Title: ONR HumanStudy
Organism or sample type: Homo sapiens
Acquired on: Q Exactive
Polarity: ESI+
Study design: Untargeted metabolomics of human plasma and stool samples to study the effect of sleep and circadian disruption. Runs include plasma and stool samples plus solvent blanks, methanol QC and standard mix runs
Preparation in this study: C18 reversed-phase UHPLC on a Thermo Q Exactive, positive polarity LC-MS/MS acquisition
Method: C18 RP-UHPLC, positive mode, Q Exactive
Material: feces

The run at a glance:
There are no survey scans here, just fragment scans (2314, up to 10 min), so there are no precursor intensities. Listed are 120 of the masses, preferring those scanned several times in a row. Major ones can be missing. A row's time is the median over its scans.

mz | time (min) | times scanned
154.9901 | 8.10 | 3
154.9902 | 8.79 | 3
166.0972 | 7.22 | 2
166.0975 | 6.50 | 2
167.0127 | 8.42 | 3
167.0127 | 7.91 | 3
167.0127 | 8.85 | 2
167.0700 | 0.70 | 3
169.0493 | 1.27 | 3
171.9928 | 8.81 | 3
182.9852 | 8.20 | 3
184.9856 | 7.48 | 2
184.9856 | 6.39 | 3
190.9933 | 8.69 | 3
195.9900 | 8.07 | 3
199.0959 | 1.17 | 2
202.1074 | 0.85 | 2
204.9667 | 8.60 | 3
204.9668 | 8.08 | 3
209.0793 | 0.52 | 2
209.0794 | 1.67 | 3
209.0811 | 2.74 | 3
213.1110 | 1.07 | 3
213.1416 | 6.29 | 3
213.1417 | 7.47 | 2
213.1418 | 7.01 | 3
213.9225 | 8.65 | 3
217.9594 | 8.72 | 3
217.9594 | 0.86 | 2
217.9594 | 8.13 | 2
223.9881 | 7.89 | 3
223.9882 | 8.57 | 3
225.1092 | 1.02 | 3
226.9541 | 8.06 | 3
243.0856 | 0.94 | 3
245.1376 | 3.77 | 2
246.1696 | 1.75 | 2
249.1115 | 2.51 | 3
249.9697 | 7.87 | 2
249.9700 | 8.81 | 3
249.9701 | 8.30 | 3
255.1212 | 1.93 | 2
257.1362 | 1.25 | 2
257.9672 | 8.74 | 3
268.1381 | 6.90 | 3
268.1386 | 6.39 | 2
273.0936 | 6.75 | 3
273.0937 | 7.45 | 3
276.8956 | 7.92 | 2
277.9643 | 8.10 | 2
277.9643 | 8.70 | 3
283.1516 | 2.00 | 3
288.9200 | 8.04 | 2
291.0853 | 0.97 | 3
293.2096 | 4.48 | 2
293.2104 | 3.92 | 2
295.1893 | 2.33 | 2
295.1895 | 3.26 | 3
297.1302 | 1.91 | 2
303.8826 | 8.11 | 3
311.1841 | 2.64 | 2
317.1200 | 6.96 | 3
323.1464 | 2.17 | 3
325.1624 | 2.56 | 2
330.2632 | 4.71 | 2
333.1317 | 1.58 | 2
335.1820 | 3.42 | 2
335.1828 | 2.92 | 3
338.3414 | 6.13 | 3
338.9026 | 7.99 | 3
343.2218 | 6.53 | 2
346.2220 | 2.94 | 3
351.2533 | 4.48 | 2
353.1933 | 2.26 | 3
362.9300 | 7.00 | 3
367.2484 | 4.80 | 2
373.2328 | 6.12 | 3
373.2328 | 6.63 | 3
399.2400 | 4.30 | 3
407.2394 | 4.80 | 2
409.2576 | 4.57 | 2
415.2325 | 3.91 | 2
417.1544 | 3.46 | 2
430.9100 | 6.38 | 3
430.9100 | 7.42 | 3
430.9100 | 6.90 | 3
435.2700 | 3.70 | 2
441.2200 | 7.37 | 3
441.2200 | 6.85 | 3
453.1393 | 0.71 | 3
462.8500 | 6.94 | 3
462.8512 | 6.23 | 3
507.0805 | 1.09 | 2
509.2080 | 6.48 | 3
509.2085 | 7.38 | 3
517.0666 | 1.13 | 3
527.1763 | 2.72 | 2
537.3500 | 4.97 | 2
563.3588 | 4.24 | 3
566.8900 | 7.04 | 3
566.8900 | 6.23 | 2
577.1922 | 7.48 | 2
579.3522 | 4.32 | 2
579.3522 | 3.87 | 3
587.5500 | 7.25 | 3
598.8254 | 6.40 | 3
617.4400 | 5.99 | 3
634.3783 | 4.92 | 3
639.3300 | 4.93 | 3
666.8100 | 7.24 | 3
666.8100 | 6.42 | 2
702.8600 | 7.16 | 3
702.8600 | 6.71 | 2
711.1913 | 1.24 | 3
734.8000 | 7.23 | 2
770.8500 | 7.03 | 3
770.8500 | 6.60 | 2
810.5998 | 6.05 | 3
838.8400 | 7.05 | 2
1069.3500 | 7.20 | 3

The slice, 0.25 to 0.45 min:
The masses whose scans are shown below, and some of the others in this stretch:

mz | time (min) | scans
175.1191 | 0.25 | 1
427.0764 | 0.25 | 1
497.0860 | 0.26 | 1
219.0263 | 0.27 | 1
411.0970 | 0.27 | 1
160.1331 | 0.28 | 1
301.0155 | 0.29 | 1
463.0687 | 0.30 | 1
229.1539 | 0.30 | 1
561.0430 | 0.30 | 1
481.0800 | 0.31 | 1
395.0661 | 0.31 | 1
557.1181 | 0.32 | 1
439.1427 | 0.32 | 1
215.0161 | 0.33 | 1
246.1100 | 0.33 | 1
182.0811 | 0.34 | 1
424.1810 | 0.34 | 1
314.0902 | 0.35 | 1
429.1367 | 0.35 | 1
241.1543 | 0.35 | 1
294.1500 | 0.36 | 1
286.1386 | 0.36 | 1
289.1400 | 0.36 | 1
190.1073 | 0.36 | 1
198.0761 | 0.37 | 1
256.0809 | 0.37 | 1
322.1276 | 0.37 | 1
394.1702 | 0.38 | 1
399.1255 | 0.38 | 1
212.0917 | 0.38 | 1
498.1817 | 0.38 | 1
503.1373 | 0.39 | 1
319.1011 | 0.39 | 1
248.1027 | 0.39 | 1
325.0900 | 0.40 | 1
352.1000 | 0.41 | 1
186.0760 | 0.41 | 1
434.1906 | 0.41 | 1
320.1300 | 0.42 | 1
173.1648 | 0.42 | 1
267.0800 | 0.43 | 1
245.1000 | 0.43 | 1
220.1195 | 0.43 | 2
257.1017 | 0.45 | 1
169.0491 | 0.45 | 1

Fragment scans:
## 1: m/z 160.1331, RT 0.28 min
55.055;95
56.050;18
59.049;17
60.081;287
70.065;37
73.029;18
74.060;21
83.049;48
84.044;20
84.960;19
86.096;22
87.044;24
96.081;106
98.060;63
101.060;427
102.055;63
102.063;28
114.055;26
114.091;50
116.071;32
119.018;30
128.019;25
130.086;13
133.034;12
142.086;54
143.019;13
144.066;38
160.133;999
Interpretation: Composition C8H18NO2+; not identified further.
Annotated peaks:
- 55.055 = C4H7+ (loss of C4H11NO2)
- 56.050 = C3H6N+ (loss of C5H12O2)
- 59.049 = C3H7O+ (loss of C5H11NO)
- 60.081 = C3H10N+ (loss of C5H8O2)
- 70.065 = C4H8N+ (loss of C4H10O2)
- 73.029 = C3H5O2+ (loss of C5H13N)
- 74.060 = C3H8NO+ (loss of C5H10O)
- 83.049 = C5H7O+
- 84.044 = C4H6NO+
- 86.096 = C5H12N+ (loss of C3H6O2)
- 87.044 = C4H7O2+ (loss of C4H11N)
- 96.081 = C6H10N+
- 98.060 = C5H8NO+
- 101.060 = C5H9O2+ (loss of C3H9N)
- 102.055 = C4H8NO2+ (loss of C4H10)
- 114.091 = C6H12NO+ (loss of C2H6O)
- 116.071 = C5H10NO2+ (loss of C3H8)
- 160.133 = C8H18NO2+ precursor

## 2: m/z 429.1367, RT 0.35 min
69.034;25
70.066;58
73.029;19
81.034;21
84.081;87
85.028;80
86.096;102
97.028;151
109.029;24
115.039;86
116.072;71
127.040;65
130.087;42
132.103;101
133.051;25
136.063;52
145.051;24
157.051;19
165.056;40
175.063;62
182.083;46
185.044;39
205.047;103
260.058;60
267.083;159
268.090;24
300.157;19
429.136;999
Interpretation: Mass differences fit C6H10O5 to 267.083. By mass alone: 130.087 C6H12NO2+, 116.072 C5H10NO2+, 115.039 C5H7O3+, 109.029 C6H5O2+, 86.096 C5H12N+, 85.028 C4H5O2+, 84.081 C5H10N+, 81.034 C5H5O+, 73.029 C3H5O2+, 70.066 C4H8N+, 69.034 C4H5O+. Often a marker: 86.096 (leucine or isoleucine immonium), 84.081 (lysine or pipecolate immonium), 70.066 (proline immonium); isomers are possible.

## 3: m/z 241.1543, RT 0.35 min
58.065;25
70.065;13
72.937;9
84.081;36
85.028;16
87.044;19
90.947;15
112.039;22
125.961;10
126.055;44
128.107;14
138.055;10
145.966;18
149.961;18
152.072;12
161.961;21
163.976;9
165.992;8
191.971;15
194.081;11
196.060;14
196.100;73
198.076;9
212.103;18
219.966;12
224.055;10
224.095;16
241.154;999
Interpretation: Tentative composition C12H21N2O3+.

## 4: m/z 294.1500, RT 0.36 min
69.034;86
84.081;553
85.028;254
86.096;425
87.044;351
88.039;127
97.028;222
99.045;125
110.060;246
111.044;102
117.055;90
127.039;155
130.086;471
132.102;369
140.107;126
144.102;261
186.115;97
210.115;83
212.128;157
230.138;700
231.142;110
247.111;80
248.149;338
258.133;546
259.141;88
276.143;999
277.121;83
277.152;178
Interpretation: By mass alone: 117.055 C5H9O3+, 99.045 C5H7O2+, 88.039 C3H6NO2+, 87.044 C4H7O2+, 86.096 C5H12N+, 85.028 C4H5O2+, 84.081 C5H10N+, 69.034 C4H5O+. Often a marker: 86.096 (leucine or isoleucine immonium), 84.081 (lysine or pipecolate immonium); isomers are possible.

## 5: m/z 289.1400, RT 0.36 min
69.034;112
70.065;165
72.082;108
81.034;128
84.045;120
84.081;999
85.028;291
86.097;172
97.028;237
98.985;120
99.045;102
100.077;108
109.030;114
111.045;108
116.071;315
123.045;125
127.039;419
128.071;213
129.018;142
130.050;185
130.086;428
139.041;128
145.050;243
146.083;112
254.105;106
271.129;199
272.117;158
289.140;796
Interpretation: Likely formula C12H20N2O6 ([M+H]+, ion C12H21N2O6+).
Annotated peaks:
- 69.034 = C4H5O+
- 70.065 = C4H8N+
- 72.082 = C4H10N+
- 81.034 = C5H5O+
- 84.045 = C4H6NO+
- 84.081 = C5H10N+
- 85.028 = C4H5O2+
- 86.097 = C5H12N+
- 97.028 = C5H5O2+ (loss of C7H16N2O4)
- 99.045 = C5H7O2+ (loss of C7H14N2O4)
- 100.077 = C5H10NO+ (loss of C7H11NO5)
- 111.045 = C6H7O2+ (loss of C6H14N2O4)
- 116.071 = C5H10NO2+ (loss of C7H11NO4)
- 127.039 = C6H7O3+ (loss of C6H14N2O3)
- 128.071 = C6H10NO2+ (loss of C6H11NO4)
- 129.018 = C5H5O4+ (loss of C7H16N2O2)
- 130.050 = C5H8NO3+ (loss of C7H13NO3)
- 130.086 = C6H12NO2+ (loss of C6H9NO4)
- 145.050 = C6H9O4+ (loss of C6H12N2O2)
- 146.083 = C9H10N2+•
- 271.129 = C12H19N2O5+ (loss of H2O)
- 289.140 = C12H21N2O6+ precursor

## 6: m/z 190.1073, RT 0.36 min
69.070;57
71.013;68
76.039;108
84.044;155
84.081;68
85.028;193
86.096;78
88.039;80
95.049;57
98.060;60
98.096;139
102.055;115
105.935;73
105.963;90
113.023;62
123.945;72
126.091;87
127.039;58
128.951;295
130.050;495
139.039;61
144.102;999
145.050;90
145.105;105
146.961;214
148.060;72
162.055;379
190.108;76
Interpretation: Composition C8H16NO4+; not identified further. Class: Carboxylic acids and derivatives.
Annotated peaks:
- 69.070 = C5H9+ (loss of C3H7NO4)
- 71.013 = C3H3O2+ (loss of C5H13NO2)
- 76.039 = C2H6NO2+ (loss of C6H10O2)
- 84.044 = C4H6NO+ (loss of C4H10O3)
- 84.081 = C5H10N+ (loss of C3H6O4)
- 85.028 = C4H5O2+ (loss of C4H11NO2)
- 86.096 = C5H12N+ (loss of C3H4O4)
- 88.039 = C3H6NO2+ (loss of C5H10O2)
- 95.049 = C6H7O+
- 98.060 = C5H8NO+ (loss of C3H8O3)
- 98.096 = C6H12N+ (loss of C2H4O4)
- 102.055 = C4H8NO2+ (loss of C4H8O2)
- 113.023 = C5H5O3+
- 126.091 = C7H12NO+ (loss of CH2O2 + H2O)
- 127.039 = C6H7O3+
- 130.050 = C5H8NO3+ (loss of C3H8O)
- 144.102 = C7H14NO2+ (loss of CH2O2)
- 145.050 = C6H9O4+ (loss of C2H7N)
- 148.060 = C5H10NO4+ (loss of C3H6)
- 190.108 = C8H16NO4+ precursor

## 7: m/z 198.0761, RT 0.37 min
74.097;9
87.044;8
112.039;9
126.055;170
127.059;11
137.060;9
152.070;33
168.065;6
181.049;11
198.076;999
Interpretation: Composition C9H12NO4+; not identified further.
Annotated peaks:
- 87.044 = C4H7O2+ (loss of C5H5NO2)
- 112.039 = C5H6NO2+ (loss of C4H6O2)
- 126.055 = C6H8NO2+ (loss of C3H4O2)
- 137.060 = C8H9O2+ (loss of CH3NO2)
- 152.070 = C8H10NO2+ (loss of CH2O2)
- 181.049 = C9H9O4+ (loss of NH3)
- 198.076 = C9H12NO4+ precursor

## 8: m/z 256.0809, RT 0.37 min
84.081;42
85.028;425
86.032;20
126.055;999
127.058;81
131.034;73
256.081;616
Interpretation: Composition C11H14NO6+; not identified further. Class: Carboxylic acids and derivatives.
Possible structures for C11H13NO6 [M+H]+ (probability):
- 0.36 Diroximel, COC(=O)C=CC(=O)OCCN1C(=O)CCC1=O
- 0.20 2-(3-hydroxy-2-methyl-4-oxo-1-pyridinyl)pentanedioic acid, Cc1c(O)c(=O)ccn1C(CCC(=O)O)C(=O)O
- 0.44 something else
Annotated peaks:
- 84.081 = C5H10N+ (loss of C6H4O6)
- 85.028 = C4H5O2+ (loss of C7H9NO4)
- 126.055 = C6H8NO2+ (loss of C5H6O4)
- 131.034 = C5H7O4+ (loss of C6H7NO2)
- 256.081 = C11H14NO6+ precursor

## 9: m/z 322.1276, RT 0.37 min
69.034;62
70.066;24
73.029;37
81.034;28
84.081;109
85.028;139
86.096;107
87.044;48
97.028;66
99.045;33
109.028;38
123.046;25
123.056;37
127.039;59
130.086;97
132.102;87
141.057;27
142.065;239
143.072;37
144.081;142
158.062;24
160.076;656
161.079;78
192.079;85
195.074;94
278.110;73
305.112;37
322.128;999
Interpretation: Likely formula C16H19NO6 ([M+H]+, ion C16H20NO6+).
Annotated peaks:
- 69.034 = C4H5O+
- 73.029 = C3H5O2+
- 81.034 = C5H5O+
- 84.081 = C5H10N+
- 85.028 = C4H5O2+
- 86.096 = C5H12N+
- 87.044 = C4H7O2+
- 97.028 = C5H5O2+
- 99.045 = C5H7O2+
- 109.028 = C6H5O2+
- 127.039 = C6H7O3+ (loss of C10H13NO3)
- 130.086 = C6H12NO2+ (loss of C10H8O4)
- 132.102 = C6H14NO2+ (loss of C10H6O4)
- 142.065 = C10H8N+ (loss of C6H12O6)
- 144.081 = C10H10N+ (loss of C6H10O6)
- 160.076 = C10H10NO+ (loss of C6H10O5)
- 192.079 = C14H10N+
- 322.128 = C16H20NO6+ precursor

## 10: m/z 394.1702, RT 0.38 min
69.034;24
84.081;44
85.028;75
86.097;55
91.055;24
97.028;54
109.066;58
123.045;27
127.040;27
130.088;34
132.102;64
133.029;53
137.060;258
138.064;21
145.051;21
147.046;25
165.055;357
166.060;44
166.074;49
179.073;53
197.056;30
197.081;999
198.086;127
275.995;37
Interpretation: Likely formula C16H24O10 ([M+NH4]+, ion C16H28NO10+).
Possible structures for C16H24O10 [M+NH4]+ (probability):
- 0.06 Guaiacylglycerol 2-glucoside, COc1cc(C(O)C(CO)OC2OC(CO)C(O)C(O)C2O)ccc1O
- 0.06 COc1cc(C(O)C(O)CO)ccc1OC1OC(CO)C(O)C(O)C1O
- 0.88 something else
Annotated peaks:
- 85.028 = C4H5O2+
- 97.028 = C5H5O2+
- 133.029 = C8H5O2+
- 137.060 = C8H9O2+
- 165.055 = C9H9O3+
- 197.081 = C10H13O4+ (loss of C6H15NO6)

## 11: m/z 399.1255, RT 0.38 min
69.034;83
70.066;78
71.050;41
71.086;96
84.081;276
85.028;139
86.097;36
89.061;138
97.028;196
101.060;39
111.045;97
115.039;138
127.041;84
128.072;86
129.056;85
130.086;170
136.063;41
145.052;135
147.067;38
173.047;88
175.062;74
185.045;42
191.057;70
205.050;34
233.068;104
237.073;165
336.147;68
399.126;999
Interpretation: Appears at about the same time as scan 10, and the two masses fit one molecule, C16H24O10, as [M+NH4]+ there and [M+Na]+ here. From this scan alone: Mass differences fit C6H10O5 to 237.073. By mass alone: 115.039 C5H7O3+, 101.060 C5H9O2+, 89.061 C4H9O2+, 86.097 C5H12N+, 85.028 C4H5O2+, 84.081 C5H10N+, 71.086 C5H11+, 71.050 C4H7O+, 70.066 C4H8N+, 69.034 C4H5O+. Often a marker: 89.061 (polyethylene glycol unit), 84.081 (lysine or pipecolate immonium), 70.066 (proline immonium); isomers are possible.

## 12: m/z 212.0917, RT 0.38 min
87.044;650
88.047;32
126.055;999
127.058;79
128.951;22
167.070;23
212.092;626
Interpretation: Composition C10H14NO4+; not identified further. Class: Pyridines and derivatives.
Possible structures for C10H13NO4 [M+H]+ (probability):
- 0.27 4-(3-hydroxy-2-methyl-4-oxo-1-pyridinyl)butanoic acid, Cc1c(O)c(=O)ccn1CCCC(=O)O
- 0.73 something else
Annotated peaks:
- 87.044 = C4H7O2+ (loss of C6H7NO2)
- 126.055 = C6H8NO2+ (loss of C4H6O2)
- 212.092 = C10H14NO4+ precursor

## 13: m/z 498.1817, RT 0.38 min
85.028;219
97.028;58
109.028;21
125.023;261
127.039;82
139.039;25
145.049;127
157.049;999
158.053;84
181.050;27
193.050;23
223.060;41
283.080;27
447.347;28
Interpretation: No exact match. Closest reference: Orcinol gentiobioside, Cc1cc(O)cc(OC2OC(COC3OC(CO)C(O)C(O)C3O)C(O)C(O)C2O)c1 ([M+NH4]+ 466.1919), shifted by +31.9898 (+O2). That gives C19H28O14 ([M+NH4]+). Reads as two more oxygens. The formula is firmer than the structure.
Annotated peaks:
- 85.028 = C4H5O2+
- 97.028 = C5H5O2+
- 109.028 = C6H5O2+
- 127.039 = C6H7O3+
- 139.039 = C7H7O3+
- 145.049 = C6H9O4+
- 157.049 = C7H9O4+
- 181.050 = C9H9O4+
- 223.060 = C11H11O5+

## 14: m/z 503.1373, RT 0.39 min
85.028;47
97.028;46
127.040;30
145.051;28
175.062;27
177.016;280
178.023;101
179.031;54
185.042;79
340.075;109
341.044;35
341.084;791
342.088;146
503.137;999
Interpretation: Appears at about the same time as scan 13, and the two masses fit one molecule, C19H28O14, as [M+NH4]+ there and [M+Na]+ here. The ion is then C19H28NaO14+.
Possible structures for C19H28O14 [M+Na]+ (probability):
- 0.11 COc1cc(O)cc(OC2OC(CO)C(O)C(O)C2O)c1OC1OC(CO)C(O)C(O)C1O (in silico)
- 0.04 COc1c(OC2OC(CO)C(O)C(O)C2O)ccc(OC2OC(CO)C(O)C(O)C2O)c1O (in silico)
- 0.04 COc1cc(OC2OC(CO)C(O)C(O)C2O)cc(O)c1OC1OC(CO)C(O)C(O)C1O (in silico)
- 0.81 something else
Annotated peaks:
- 85.028 = C4H5O2+
- 97.028 = C5H5O2+
- 177.016 = C7H6NaO4+
- 178.023 = C7H7NaO4+•
- 179.031 = C7H8NaO4+
- 185.042 = C6H10NaO5+
- 340.075 = C13H17NaO9+•
- 341.084 = C13H18NaO9+ (loss of C6H10O5)
- 503.137 = C19H28NaO14+ precursor

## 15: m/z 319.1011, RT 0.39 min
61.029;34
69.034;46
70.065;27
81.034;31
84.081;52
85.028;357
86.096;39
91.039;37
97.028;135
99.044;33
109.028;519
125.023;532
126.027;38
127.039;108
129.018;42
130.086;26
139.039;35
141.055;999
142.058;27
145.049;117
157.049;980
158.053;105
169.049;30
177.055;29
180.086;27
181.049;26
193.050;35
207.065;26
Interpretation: Mass differences fit C6H10O5 to 157.049. Candidate ion formulas, none certain: C13H19O9+ 0.66. If C13H19O9+: fragment formulas: 157.049 C7H9O4+, 145.049 C6H9O4+, 141.055 C7H9O3+, 129.018 C5H5O4+, 127.039 C6H7O3+, 125.023 C6H5O3+, 109.028 C6H5O2+, 97.028 C5H5O2+, 85.028 C4H5O2+, 69.034 C4H5O+.

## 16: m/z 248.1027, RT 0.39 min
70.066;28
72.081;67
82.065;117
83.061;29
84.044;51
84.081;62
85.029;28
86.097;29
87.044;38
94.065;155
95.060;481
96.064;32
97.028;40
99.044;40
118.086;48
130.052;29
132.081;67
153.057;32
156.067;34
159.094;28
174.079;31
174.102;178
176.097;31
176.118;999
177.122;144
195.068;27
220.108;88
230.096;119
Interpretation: Composition C12H14N3O3+; not identified further. Class: Carboxylic acids and derivatives.
Annotated peaks:
- 72.081 = C4H10N+ (loss of C8H4N2O3)
- 82.065 = C5H8N+ (loss of C7H6N2O3)
- 84.044 = C4H6NO+ (loss of C8H8N2O2)
- 84.081 = C5H10N+ (loss of C7H4N2O3)
- 94.065 = C6H8N+ (loss of C6H6N2O3)
- 95.060 = C5H7N2+ (loss of C7H7NO3)
- 132.081 = C9H10N+ (loss of C3H4N2O3)
- 174.102 = C10H12N3+ (loss of C2H2O3)
- 176.118 = C10H14N3+ (loss of C2O3)
- 220.108 = C11H14N3O2+ (loss of CO)

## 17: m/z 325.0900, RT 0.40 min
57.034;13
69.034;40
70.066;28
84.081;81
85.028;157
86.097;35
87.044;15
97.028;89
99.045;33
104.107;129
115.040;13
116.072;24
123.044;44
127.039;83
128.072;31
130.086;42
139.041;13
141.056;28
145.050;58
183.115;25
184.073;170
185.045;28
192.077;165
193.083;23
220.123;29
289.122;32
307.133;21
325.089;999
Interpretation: By mass alone: 116.072 C5H10NO2+, 104.107 C5H14NO+, 99.045 C5H7O2+, 87.044 C4H7O2+, 86.097 C5H12N+, 85.028 C4H5O2+, 84.081 C5H10N+, 70.066 C4H8N+, 57.034 C3H5O+. Often a marker: 104.107 (choline), 84.081 (lysine or pipecolate immonium), 70.066 (proline immonium); isomers are possible. Candidate ion formulas, none certain: C9H18N4O7P+ 0.44.

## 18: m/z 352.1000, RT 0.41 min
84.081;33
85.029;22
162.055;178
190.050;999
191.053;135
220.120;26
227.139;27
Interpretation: Tentative composition C16H18NO8+. This scan alone may not settle the call.
Annotated peaks:
- 162.055 = C9H8NO2+ (loss of C7H10O6)
- 190.050 = C10H8NO3+ (loss of C6H10O5)

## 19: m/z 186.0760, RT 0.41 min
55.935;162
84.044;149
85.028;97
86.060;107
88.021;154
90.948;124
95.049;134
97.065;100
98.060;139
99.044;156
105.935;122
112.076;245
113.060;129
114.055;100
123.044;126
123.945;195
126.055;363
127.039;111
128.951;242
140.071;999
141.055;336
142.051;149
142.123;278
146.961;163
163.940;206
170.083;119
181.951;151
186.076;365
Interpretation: Composition C8H12NO4+; not identified further.
Annotated peaks:
- 84.044 = C4H6NO+ (loss of C4H6O3)
- 85.028 = C4H5O2+ (loss of C4H7NO2)
- 86.060 = C4H8NO+ (loss of C4H4O3)
- 95.049 = C6H7O+ (loss of C2H5NO3)
- 97.065 = C6H9O+ (loss of C2H3NO3)
- 98.060 = C5H8NO+ (loss of C3H4O3)
- 99.044 = C5H7O2+ (loss of C3H5NO2)
- 112.076 = C6H10NO+ (loss of C2H2O3)
- 113.060 = C6H9O2+ (loss of C2H3NO2)
- 114.055 = C5H8NO2+ (loss of C3H4O2)
- 123.044 = C7H7O2+ (loss of CH5NO2)
- 126.055 = C6H8NO2+ (loss of C2H4O2)
- 127.039 = C6H7O3+ (loss of C2H5NO)
- 140.071 = C7H10NO2+ (loss of CH2O2)
- 141.055 = C7H9O3+ (loss of CH3NO)
- 186.076 = C8H12NO4+ precursor

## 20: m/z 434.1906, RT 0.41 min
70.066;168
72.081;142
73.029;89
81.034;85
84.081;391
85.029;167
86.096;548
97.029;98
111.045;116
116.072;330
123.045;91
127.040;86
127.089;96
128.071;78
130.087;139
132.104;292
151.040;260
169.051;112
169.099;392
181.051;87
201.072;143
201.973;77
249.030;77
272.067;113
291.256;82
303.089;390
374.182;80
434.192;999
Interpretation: Likely formula C17H31N5O4S2 ([M+H]+, ion C17H32N5O4S2+). This scan alone may not settle the call.
Annotated peaks:
- 70.066 = C4H8N+
- 72.081 = C4H10N+
- 73.029 = C3H5O2+
- 81.034 = C5H5O+
- 84.081 = C5H10N+
- 85.029 = C4H5O2+
- 86.096 = C5H12N+
- 97.029 = C5H5O2+
- 111.045 = C6H7O2+
- 116.072 = C5H10NO2+
- 123.045 = C7H7O2+
- 127.040 = C6H7O3+
- 128.071 = C6H10NO2+
- 130.087 = C6H12NO2+
- 151.040 = C8H7O3+
- 201.072 = C13H13S+
- 201.973 = C5H4N3O2S2+
- 374.182 = C16H30N4O2S2+•
- 434.192 = C17H32N5O4S2+ precursor

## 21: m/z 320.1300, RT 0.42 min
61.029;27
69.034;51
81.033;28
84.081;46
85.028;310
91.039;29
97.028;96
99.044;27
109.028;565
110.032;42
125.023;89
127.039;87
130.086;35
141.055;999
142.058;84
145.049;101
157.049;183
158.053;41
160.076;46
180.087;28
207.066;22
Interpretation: By mass alone: 85.028 C4H5O2+. Candidate ion formulas, none certain: C17H19FNO4+ 0.20.

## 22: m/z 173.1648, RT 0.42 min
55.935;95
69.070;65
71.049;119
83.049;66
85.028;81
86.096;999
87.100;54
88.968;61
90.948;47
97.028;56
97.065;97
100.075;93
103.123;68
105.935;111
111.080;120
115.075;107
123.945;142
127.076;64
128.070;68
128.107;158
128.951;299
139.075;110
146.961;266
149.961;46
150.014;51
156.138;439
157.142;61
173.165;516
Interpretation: Likely formula C9H20N2O ([M+H]+, ion C9H21N2O+). Class: Carboximidic acids and derivatives. This scan alone may not settle the call.
Possible structures for C9H20N2O [M+H]+ (probability):
- 0.10 N-(5-aminopentyl)butanamide, CCCC(=O)NCCCCCN (in silico)
- 0.05 N-(5-aminopentyl)-2-methylpropanamide, CC(C)C(=O)NCCCCCN
- 0.85 something else
Annotated peaks:
- 69.070 = C5H9+ (loss of C4H12N2O)
- 71.049 = C4H7O+ (loss of C5H14N2)
- 83.049 = C5H7O+
- 86.096 = C5H12N+ (loss of C4H9NO)
- 100.075 = C5H10NO+ (loss of C4H11N)
- 103.123 = C5H15N2+ (loss of C4H6O)
- 128.107 = C7H14NO+ (loss of C2H7N)
- 156.138 = C9H18NO+ (loss of NH3)
- 173.165 = C9H21N2O+ precursor

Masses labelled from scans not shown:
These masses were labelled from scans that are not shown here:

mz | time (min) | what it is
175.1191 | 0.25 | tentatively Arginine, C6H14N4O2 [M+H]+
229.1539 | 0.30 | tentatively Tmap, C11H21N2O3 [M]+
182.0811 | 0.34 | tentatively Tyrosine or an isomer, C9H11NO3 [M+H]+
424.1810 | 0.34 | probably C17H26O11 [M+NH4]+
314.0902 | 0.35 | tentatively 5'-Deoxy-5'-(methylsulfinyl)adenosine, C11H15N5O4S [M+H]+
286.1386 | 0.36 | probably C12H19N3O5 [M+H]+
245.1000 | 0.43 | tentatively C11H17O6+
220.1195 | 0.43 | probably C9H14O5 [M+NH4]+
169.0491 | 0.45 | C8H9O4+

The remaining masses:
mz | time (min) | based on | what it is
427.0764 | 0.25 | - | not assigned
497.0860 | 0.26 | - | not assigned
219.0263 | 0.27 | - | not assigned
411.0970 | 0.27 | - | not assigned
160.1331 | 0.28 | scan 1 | C8H18NO2+
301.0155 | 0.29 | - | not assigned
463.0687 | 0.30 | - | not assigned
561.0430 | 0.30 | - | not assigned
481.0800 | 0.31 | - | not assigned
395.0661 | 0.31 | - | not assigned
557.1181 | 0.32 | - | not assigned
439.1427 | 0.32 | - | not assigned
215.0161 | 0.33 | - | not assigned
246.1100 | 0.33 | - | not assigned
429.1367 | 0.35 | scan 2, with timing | probably [M+Na]+ of the molecule that gives 424.1810 (C17H26O11)
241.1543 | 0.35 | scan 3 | tentatively C12H21N2O3+
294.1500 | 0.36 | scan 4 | not assigned
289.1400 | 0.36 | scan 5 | probably C12H20N2O6 [M+H]+
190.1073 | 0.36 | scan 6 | C8H16NO4+
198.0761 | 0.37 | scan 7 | C9H12NO4+
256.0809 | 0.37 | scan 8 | C11H14NO6+
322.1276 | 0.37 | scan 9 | probably C16H19NO6 [M+H]+
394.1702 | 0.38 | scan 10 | probably C16H24O10 [M+NH4]+
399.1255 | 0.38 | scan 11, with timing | probably [M+Na]+ of the molecule that gives 394.1702 (C16H24O10)
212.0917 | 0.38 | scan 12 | C10H14NO4+
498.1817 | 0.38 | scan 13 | probably C19H28O14 [M+NH4]+
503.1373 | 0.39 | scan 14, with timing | probably [M+Na]+ of the molecule that gives 498.1817 (C19H28O14)
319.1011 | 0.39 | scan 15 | not assigned
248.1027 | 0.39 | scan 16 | C12H14N3O3+
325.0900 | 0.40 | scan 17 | not assigned
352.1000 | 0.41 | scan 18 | tentatively C16H18NO8+
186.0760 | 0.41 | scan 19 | C8H12NO4+
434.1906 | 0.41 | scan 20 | probably C17H31N5O4S2 [M+H]+
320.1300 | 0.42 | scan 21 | not assigned
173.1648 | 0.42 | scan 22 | probably C9H20N2O [M+H]+
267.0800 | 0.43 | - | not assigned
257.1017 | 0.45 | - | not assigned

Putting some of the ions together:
- At 0.34 min, 2 masses probably come from one molecule, C17H26O11: 424.1810 [M+NH4]+ and 429.1367 [M+Na]+.
- At 0.38 min, 2 masses probably come from one molecule, C16H24O10: 394.1702 [M+NH4]+ and 399.1255 [M+Na]+.
- At 0.38 min, 2 masses probably come from one molecule, C19H28O14: 498.1817 [M+NH4]+ and 503.1373 [M+Na]+.